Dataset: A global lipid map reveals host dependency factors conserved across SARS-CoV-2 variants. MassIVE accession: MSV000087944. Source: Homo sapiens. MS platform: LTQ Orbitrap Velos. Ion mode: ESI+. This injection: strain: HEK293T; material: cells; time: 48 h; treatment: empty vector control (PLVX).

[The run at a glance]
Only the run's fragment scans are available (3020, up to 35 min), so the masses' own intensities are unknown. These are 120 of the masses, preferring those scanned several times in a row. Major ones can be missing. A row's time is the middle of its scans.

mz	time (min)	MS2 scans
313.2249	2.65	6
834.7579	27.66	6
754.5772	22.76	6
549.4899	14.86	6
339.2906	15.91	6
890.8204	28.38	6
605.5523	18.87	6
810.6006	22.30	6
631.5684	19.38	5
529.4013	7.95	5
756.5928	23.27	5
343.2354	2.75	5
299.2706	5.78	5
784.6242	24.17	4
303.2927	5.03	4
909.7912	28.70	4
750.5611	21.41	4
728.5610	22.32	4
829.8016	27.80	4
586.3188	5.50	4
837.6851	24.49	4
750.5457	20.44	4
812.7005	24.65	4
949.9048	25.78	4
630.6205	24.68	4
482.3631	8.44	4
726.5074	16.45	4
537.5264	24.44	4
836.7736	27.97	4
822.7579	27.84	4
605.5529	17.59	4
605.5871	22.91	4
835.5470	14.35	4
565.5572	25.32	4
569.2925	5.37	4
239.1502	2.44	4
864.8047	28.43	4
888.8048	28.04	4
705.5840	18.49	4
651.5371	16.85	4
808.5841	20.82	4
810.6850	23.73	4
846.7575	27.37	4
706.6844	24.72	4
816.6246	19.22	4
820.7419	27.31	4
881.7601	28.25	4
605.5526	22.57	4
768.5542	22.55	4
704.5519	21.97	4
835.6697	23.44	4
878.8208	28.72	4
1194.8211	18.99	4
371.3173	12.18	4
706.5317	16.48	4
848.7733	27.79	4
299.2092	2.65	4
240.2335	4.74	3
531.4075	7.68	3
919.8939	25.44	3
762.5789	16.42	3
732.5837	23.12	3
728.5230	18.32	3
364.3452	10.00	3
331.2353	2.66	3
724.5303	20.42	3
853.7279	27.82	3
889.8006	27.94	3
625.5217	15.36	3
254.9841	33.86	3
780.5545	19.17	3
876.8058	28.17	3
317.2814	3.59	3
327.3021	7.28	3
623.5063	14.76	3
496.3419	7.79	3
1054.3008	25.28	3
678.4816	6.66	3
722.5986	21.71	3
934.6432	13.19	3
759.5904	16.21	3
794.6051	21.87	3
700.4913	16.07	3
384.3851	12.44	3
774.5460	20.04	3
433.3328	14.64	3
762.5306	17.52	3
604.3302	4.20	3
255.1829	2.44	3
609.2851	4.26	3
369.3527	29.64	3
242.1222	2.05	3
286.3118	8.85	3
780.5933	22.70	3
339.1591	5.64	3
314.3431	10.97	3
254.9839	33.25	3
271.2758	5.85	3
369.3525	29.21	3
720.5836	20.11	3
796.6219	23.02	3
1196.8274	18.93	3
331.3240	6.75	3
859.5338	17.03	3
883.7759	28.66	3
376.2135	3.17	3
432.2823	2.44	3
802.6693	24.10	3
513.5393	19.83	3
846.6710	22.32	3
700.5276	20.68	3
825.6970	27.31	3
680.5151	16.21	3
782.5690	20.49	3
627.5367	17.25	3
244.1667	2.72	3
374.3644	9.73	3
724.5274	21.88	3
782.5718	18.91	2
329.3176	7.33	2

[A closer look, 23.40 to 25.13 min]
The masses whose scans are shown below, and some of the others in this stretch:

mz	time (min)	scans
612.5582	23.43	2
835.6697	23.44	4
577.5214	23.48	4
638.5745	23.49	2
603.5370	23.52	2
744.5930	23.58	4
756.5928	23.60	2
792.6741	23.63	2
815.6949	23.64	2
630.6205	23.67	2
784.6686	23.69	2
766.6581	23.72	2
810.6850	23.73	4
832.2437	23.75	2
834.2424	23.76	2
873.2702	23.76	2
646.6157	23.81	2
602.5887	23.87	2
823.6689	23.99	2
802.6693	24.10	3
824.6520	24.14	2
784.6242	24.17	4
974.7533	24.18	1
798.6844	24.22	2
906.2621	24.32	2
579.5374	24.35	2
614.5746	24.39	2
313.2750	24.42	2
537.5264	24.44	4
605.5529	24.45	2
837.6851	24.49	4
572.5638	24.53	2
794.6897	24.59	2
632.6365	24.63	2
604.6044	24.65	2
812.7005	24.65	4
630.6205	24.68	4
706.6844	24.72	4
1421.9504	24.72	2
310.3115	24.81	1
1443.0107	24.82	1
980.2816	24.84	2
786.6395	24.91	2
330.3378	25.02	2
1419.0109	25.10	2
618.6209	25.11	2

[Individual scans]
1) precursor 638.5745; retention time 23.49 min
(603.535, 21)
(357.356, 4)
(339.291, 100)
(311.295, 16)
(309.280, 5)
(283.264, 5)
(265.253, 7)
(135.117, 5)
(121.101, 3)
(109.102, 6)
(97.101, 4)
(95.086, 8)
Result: The fragments point to diacylglycerol: DG 18:1_18:1, C39H72O5, [M+NH4]+. Double-bond positions are not determined.
Assigned peaks:
  603.535: C39H71O4+ (H2O + NH3 lost)
  339.291: C21H39O3+
  311.295: C20H39O2+
  309.280: C20H37O2+
  283.264: C18H35O2+
  265.253: C18H33O+
  135.117: C10H15+
  109.102: C8H13+
  95.086: C7H11+

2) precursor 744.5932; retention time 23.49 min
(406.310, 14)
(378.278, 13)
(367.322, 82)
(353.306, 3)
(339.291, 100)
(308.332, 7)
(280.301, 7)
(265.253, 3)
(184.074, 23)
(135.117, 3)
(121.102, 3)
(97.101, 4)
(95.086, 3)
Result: C42H83NO7P+; most likely C42H82NO7P as [M+H]+. No structure assigned. Likely class: Glycerophospholipids.
Assigned peaks:
  406.310: C21H45NO4P+
  378.278: C19H41NO4P+
  367.322: C23H43O3+
  339.291: C21H39O3+
  308.332: C21H42N+
  280.301: C19H38N+
  184.074: C5H15NO4P+
  97.101: C7H13+

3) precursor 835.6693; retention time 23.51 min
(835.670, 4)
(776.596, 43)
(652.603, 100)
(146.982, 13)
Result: Lipid SM 42:2;O2 (C47H93N2O6P, [M+Na]+); chains and positions are not fixed.
Assigned peaks:
  835.670: precursor
  776.596: C44H84NNaO6P+ (C3H9N lost)
  146.982: C2H5NaO4P+

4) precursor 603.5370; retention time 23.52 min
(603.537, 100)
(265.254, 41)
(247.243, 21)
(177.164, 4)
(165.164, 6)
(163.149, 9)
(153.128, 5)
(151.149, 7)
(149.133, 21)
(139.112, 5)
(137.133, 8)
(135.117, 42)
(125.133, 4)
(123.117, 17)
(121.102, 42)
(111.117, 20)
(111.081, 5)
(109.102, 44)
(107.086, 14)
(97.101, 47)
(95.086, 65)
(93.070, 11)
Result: Composition C39H71O4+; not identified further. Likely class: Glycerolipids.
Assigned peaks:
  603.537: precursor
  265.254: C18H33O+
  247.243: C18H31+
  177.164: C13H21+
  165.164: C12H21+
  163.149: C12H19+
  153.128: C10H17O+
  151.149: C11H19+
  149.133: C11H17+
  139.112: C9H15O+
  137.133: C10H17+
  135.117: C10H15+
  125.133: C9H17+
  123.117: C9H15+
  121.102: C9H13+
  111.117: C8H15+
  111.081: C7H11O+
  109.102: C8H13+
  107.086: C8H11+
  97.101: C7H13+
  95.086: C7H11+
  93.070: C7H9+

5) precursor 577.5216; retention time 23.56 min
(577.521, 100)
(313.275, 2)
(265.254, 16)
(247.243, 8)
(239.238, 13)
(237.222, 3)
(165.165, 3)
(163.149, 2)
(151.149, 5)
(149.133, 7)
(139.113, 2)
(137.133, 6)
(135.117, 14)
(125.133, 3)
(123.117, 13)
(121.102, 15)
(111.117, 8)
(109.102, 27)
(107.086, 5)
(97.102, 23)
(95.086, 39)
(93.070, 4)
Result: Composition C37H69O4+; not identified further. Likely class: Glycerolipids.
Assigned peaks:
  577.521: precursor
  313.275: C19H37O3+
  265.254: C18H33O+
  247.243: C18H31+
  239.238: C16H31O+
  237.222: C16H29O+
  165.165: C12H21+
  163.149: C12H19+
  151.149: C11H19+
  149.133: C11H17+
  139.113: C9H15O+
  137.133: C10H17+
  135.117: C10H15+
  125.133: C9H17+
  123.117: C9H15+
  121.102: C9H13+
  111.117: C8H15+
  109.102: C8H13+
  107.086: C8H11+
  97.102: C7H13+
  95.086: C7H11+
  93.070: C7H9+

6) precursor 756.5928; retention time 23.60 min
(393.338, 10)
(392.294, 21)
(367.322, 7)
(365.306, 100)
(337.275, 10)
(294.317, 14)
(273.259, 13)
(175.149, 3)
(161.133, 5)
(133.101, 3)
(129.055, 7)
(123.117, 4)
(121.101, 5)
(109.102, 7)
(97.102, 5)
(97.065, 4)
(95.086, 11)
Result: Composition C43H83NO7P+; not identified further. Likely class: Glycerophospholipids.
Assigned peaks:
  393.338: C25H45O3+
  392.294: C20H43NO4P+
  367.322: C23H43O3+
  365.306: C23H41O3+
  337.275: C21H37O3+
  294.317: C20H40N+
  273.259: C20H33+
  161.133: C12H17+
  129.055: C6H9O3+
  123.117: C9H15+
  121.101: C9H13+
  109.102: C8H13+
  97.102: C7H13+
  95.086: C7H11+

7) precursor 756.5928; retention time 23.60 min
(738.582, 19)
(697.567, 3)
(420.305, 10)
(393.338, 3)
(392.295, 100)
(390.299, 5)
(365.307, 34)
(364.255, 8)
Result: Composition C43H83NO7P+; not identified further. Likely class: Glycerophospholipids.
Assigned peaks:
  738.582: C43H81NO6P+ (H2O lost)
  365.307: C23H41O3+

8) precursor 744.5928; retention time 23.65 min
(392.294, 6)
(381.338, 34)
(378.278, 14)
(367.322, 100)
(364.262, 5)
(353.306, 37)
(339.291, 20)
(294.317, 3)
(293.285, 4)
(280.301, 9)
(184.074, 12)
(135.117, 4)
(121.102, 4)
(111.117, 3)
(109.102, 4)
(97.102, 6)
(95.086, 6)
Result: C42H83NO7P+; most likely C42H82NO7P as [M+H]+. No structure assigned. Likely class: Glycerophospholipids.
Assigned peaks:
  392.294: C20H43NO4P+
  381.338: C24H45O3+
  378.278: C19H41NO4P+
  367.322: C23H43O3+
  364.262: C18H39NO4P+
  353.306: C22H41O3+
  339.291: C21H39O3+
  280.301: C19H38N+
  184.074: C5H15NO4P+
  109.102: C8H13+
  97.102: C7H13+
  95.086: C7H11+

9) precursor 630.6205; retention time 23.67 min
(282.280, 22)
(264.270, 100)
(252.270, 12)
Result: Cer 18:1;O2/24:1, C42H81NO3, [M+H-H2O]+; ceramide by its class-specific fragments.
Assigned peaks:
  282.280: C18H36NO+
  264.270: C18H34N+
  252.270: C17H34N+

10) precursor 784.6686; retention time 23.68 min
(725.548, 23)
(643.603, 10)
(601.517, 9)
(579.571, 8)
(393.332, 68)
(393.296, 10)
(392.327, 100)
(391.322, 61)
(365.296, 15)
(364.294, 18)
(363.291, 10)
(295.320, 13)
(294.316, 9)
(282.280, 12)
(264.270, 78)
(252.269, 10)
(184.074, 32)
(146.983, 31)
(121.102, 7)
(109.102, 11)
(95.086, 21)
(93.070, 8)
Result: The fragments point to hexosylceramide: HexCer 18:1;O2/22:0, C46H89NO8, [M+H]+.
Assigned peaks:
  643.603: C43H79O3+
  579.571: C38H75O3+
  391.322: C25H43O3+
  363.291: C23H39O3+
  294.316: C20H40N+
  282.280: C18H36NO+
  264.270: C18H34N+
  252.269: C17H34N+
  121.102: C9H13+
  109.102: C8H13+
  95.086: C7H11+
  93.070: C7H9+

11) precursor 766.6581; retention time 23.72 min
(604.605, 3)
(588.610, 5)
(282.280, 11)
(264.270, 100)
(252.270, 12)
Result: C46H88NO7+; most likely C46H89NO8 as [M+H-H2O]+. No structure assigned. Likely class: Sphingolipids.
Assigned peaks:
  588.610: C40H78NO+
  282.280: C18H36NO+
  264.270: C18H34N+
  252.270: C17H34N+

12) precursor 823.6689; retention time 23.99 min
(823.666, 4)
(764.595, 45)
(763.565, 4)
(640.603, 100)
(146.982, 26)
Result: C46H93N2NaO6P+; most likely C46H93N2O6P as [M+Na]+. No structure assigned. Likely class: Sphingolipids.
Assigned peaks:
  823.666: precursor
  764.595: C43H84NNaO6P+ (C3H9N lost)
  146.982: C2H5NaO4P+

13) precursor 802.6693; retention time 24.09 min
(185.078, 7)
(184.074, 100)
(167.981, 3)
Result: Lipid: PC O-38:1 (C46H92NO7P, [M+H]+). Only the total of carbons and double bonds is known.
Assigned peaks:
  184.074: C5H15NO4P+

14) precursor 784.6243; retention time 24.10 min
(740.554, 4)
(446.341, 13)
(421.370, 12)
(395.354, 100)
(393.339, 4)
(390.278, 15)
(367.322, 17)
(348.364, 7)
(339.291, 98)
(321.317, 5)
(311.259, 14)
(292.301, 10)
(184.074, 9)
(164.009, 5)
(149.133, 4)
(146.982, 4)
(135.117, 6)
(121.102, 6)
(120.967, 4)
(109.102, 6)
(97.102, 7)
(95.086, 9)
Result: Lipid PE O-40:3 (C45H86NO7P, [M+H]+); chains and positions are not fixed.
Assigned peaks:
  446.341: C24H49NO4P+
  421.370: C27H49O3+
  395.354: C25H47O3+
  393.339: C25H45O3+
  390.278: C20H41NO4P+
  367.322: C23H43O3+
  348.364: C24H46N+
  339.291: C21H39O3+
  321.317: C22H41O+
  311.259: C19H35O3+
  292.301: C20H38N+
  184.074: C5H15NO4P+
  135.117: C10H15+
  121.102: C9H13+
  109.102: C8H13+
  97.102: C7H13+
  95.086: C7H11+

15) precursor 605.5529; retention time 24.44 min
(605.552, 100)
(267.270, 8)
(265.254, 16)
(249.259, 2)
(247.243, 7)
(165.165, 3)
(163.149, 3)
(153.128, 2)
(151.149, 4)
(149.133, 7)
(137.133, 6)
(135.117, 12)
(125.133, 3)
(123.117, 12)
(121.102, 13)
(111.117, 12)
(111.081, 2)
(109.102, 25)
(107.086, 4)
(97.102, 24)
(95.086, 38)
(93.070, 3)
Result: C39H73O4+; most likely C39H74O5 as [M+H-H2O]+. No structure assigned. Likely class: Glycerolipids.
Assigned peaks:
  605.552: precursor
  267.270: C18H35O+
  265.254: C18H33O+
  249.259: C18H33+
  247.243: C18H31+
  165.165: C12H21+
  163.149: C12H19+
  153.128: C10H17O+
  151.149: C11H19+
  149.133: C11H17+
  137.133: C10H17+
  135.117: C10H15+
  125.133: C9H17+
  123.117: C9H15+
  121.102: C9H13+
  111.117: C8H15+
  111.081: C7H11O+
  109.102: C8H13+
  107.086: C8H11+
  97.102: C7H13+
  95.086: C7H11+
  93.070: C7H9+

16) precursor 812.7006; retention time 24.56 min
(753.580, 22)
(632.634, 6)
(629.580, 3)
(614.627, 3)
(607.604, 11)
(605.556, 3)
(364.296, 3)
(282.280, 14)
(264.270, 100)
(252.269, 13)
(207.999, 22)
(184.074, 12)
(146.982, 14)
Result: Fragments are those of a hexosylceramide. Mass fits HexCer 18:1;O2/24:0, C48H93NO8, as [M+H]+. Double-bond positions are not determined.
Assigned peaks:
  632.634: C42H82NO2+
  607.604: C40H79O3+
  282.280: C18H36NO+
  264.270: C18H34N+
  252.269: C17H34N+

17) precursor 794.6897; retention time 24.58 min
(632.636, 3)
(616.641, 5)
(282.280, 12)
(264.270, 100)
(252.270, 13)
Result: C48H92NO7+; most likely C48H93NO8 as [M+H-H2O]+. No structure assigned. Likely class: Sphingolipids.
Assigned peaks:
  616.641: C42H82NO+
  282.280: C18H36NO+
  264.270: C18H34N+
  252.270: C17H34N+

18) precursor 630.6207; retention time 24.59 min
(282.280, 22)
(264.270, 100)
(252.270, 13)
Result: Fragments are those of a ceramide. Mass fits Cer 18:1;O2/24:1, C42H81NO3, as [M+H-H2O]+. Double-bond positions are not determined.
Assigned peaks:
  282.280: C18H36NO+
  264.270: C18H34N+
  252.270: C17H34N+

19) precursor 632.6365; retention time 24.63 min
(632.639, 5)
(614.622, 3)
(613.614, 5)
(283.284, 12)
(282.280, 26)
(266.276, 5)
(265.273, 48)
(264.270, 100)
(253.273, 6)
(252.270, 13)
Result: Composition C42H82NO2+; not identified further. Likely class: Sphingolipids.
Assigned peaks:
  632.639: precursor
  282.280: C18H36NO+
  264.270: C18H34N+
  252.270: C17H34N+

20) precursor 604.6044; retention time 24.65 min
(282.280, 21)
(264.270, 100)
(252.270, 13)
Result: The fragments point to ceramide: Cer 18:1;O2/22:0, C40H79NO3, [M+H-H2O]+.
Assigned peaks:
  282.280: C18H36NO+
  264.270: C18H34N+
  252.270: C17H34N+

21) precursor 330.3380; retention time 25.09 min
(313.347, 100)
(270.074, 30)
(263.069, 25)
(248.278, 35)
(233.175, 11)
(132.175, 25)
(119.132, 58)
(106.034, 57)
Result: Ion formula probably C20H44NO2+. Some main peaks are unassigned, so the spectrum may be mixed.

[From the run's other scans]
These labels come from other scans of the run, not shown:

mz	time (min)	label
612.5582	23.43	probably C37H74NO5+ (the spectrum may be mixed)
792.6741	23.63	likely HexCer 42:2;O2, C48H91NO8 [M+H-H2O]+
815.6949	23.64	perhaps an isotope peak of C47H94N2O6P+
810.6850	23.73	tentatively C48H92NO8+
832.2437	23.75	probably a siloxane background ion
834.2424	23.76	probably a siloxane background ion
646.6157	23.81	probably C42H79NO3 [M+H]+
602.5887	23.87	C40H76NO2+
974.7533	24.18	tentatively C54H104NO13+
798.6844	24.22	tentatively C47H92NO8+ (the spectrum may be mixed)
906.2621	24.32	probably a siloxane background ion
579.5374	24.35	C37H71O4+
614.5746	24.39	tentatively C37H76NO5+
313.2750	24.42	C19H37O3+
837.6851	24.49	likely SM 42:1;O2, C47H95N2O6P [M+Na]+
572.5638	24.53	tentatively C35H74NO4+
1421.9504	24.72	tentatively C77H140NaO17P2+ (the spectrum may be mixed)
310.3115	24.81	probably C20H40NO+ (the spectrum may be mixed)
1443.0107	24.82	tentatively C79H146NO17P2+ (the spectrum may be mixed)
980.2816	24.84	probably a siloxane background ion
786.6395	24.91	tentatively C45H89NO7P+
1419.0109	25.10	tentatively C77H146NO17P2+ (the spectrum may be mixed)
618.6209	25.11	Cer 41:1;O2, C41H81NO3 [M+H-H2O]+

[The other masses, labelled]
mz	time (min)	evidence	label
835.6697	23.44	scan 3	SM 42:2;O2, C47H93N2O6P [M+Na]+
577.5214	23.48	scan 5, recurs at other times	C37H69O4+ (perhaps background, or a peak's tail)
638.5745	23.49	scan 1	DG 18:1_18:1, C39H72O5 [M+NH4]+
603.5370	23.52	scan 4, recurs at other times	C39H71O4+ (perhaps background, or a peak's tail)
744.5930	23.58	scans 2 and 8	probably C42H82NO7P [M+H]+
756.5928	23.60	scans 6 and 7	C43H83NO7P+
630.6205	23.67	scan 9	Cer 18:1;O2/24:1, C42H81NO3 [M+H-H2O]+
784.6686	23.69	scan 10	HexCer 18:1;O2/22:0, C46H89NO8 [M+H]+
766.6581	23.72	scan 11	probably C46H89NO8 [M+H-H2O]+
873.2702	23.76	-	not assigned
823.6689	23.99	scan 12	probably C46H93N2O6P [M+Na]+
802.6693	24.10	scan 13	PC O-38:1, C46H92NO7P [M+H]+
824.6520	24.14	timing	probably [M+Na]+ of the molecule that gives 802.6693 (PC O-38:1)
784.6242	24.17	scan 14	PE O-40:3, C45H86NO7P [M+H]+
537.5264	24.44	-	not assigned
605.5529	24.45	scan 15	probably C39H74O5 [M+H-H2O]+
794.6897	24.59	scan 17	probably C48H93NO8 [M+H-H2O]+
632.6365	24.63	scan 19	C42H82NO2+
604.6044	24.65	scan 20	Cer 18:1;O2/22:0, C40H79NO3 [M+H-H2O]+
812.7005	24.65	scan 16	HexCer 18:1;O2/24:0, C48H93NO8 [M+H]+
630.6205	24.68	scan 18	Cer 18:1;O2/24:1, C42H81NO3 [M+H-H2O]+
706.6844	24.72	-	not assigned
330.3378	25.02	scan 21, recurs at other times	tentatively C20H44NO2+ (the spectrum may be mixed) (perhaps background, or a peak's tail)

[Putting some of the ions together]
- At 24.10 min, 2 masses probably come from one molecule, PC O-38:1 (C46H92NO7P): 802.6693 [M+H]+ and 824.6520 [M+Na]+.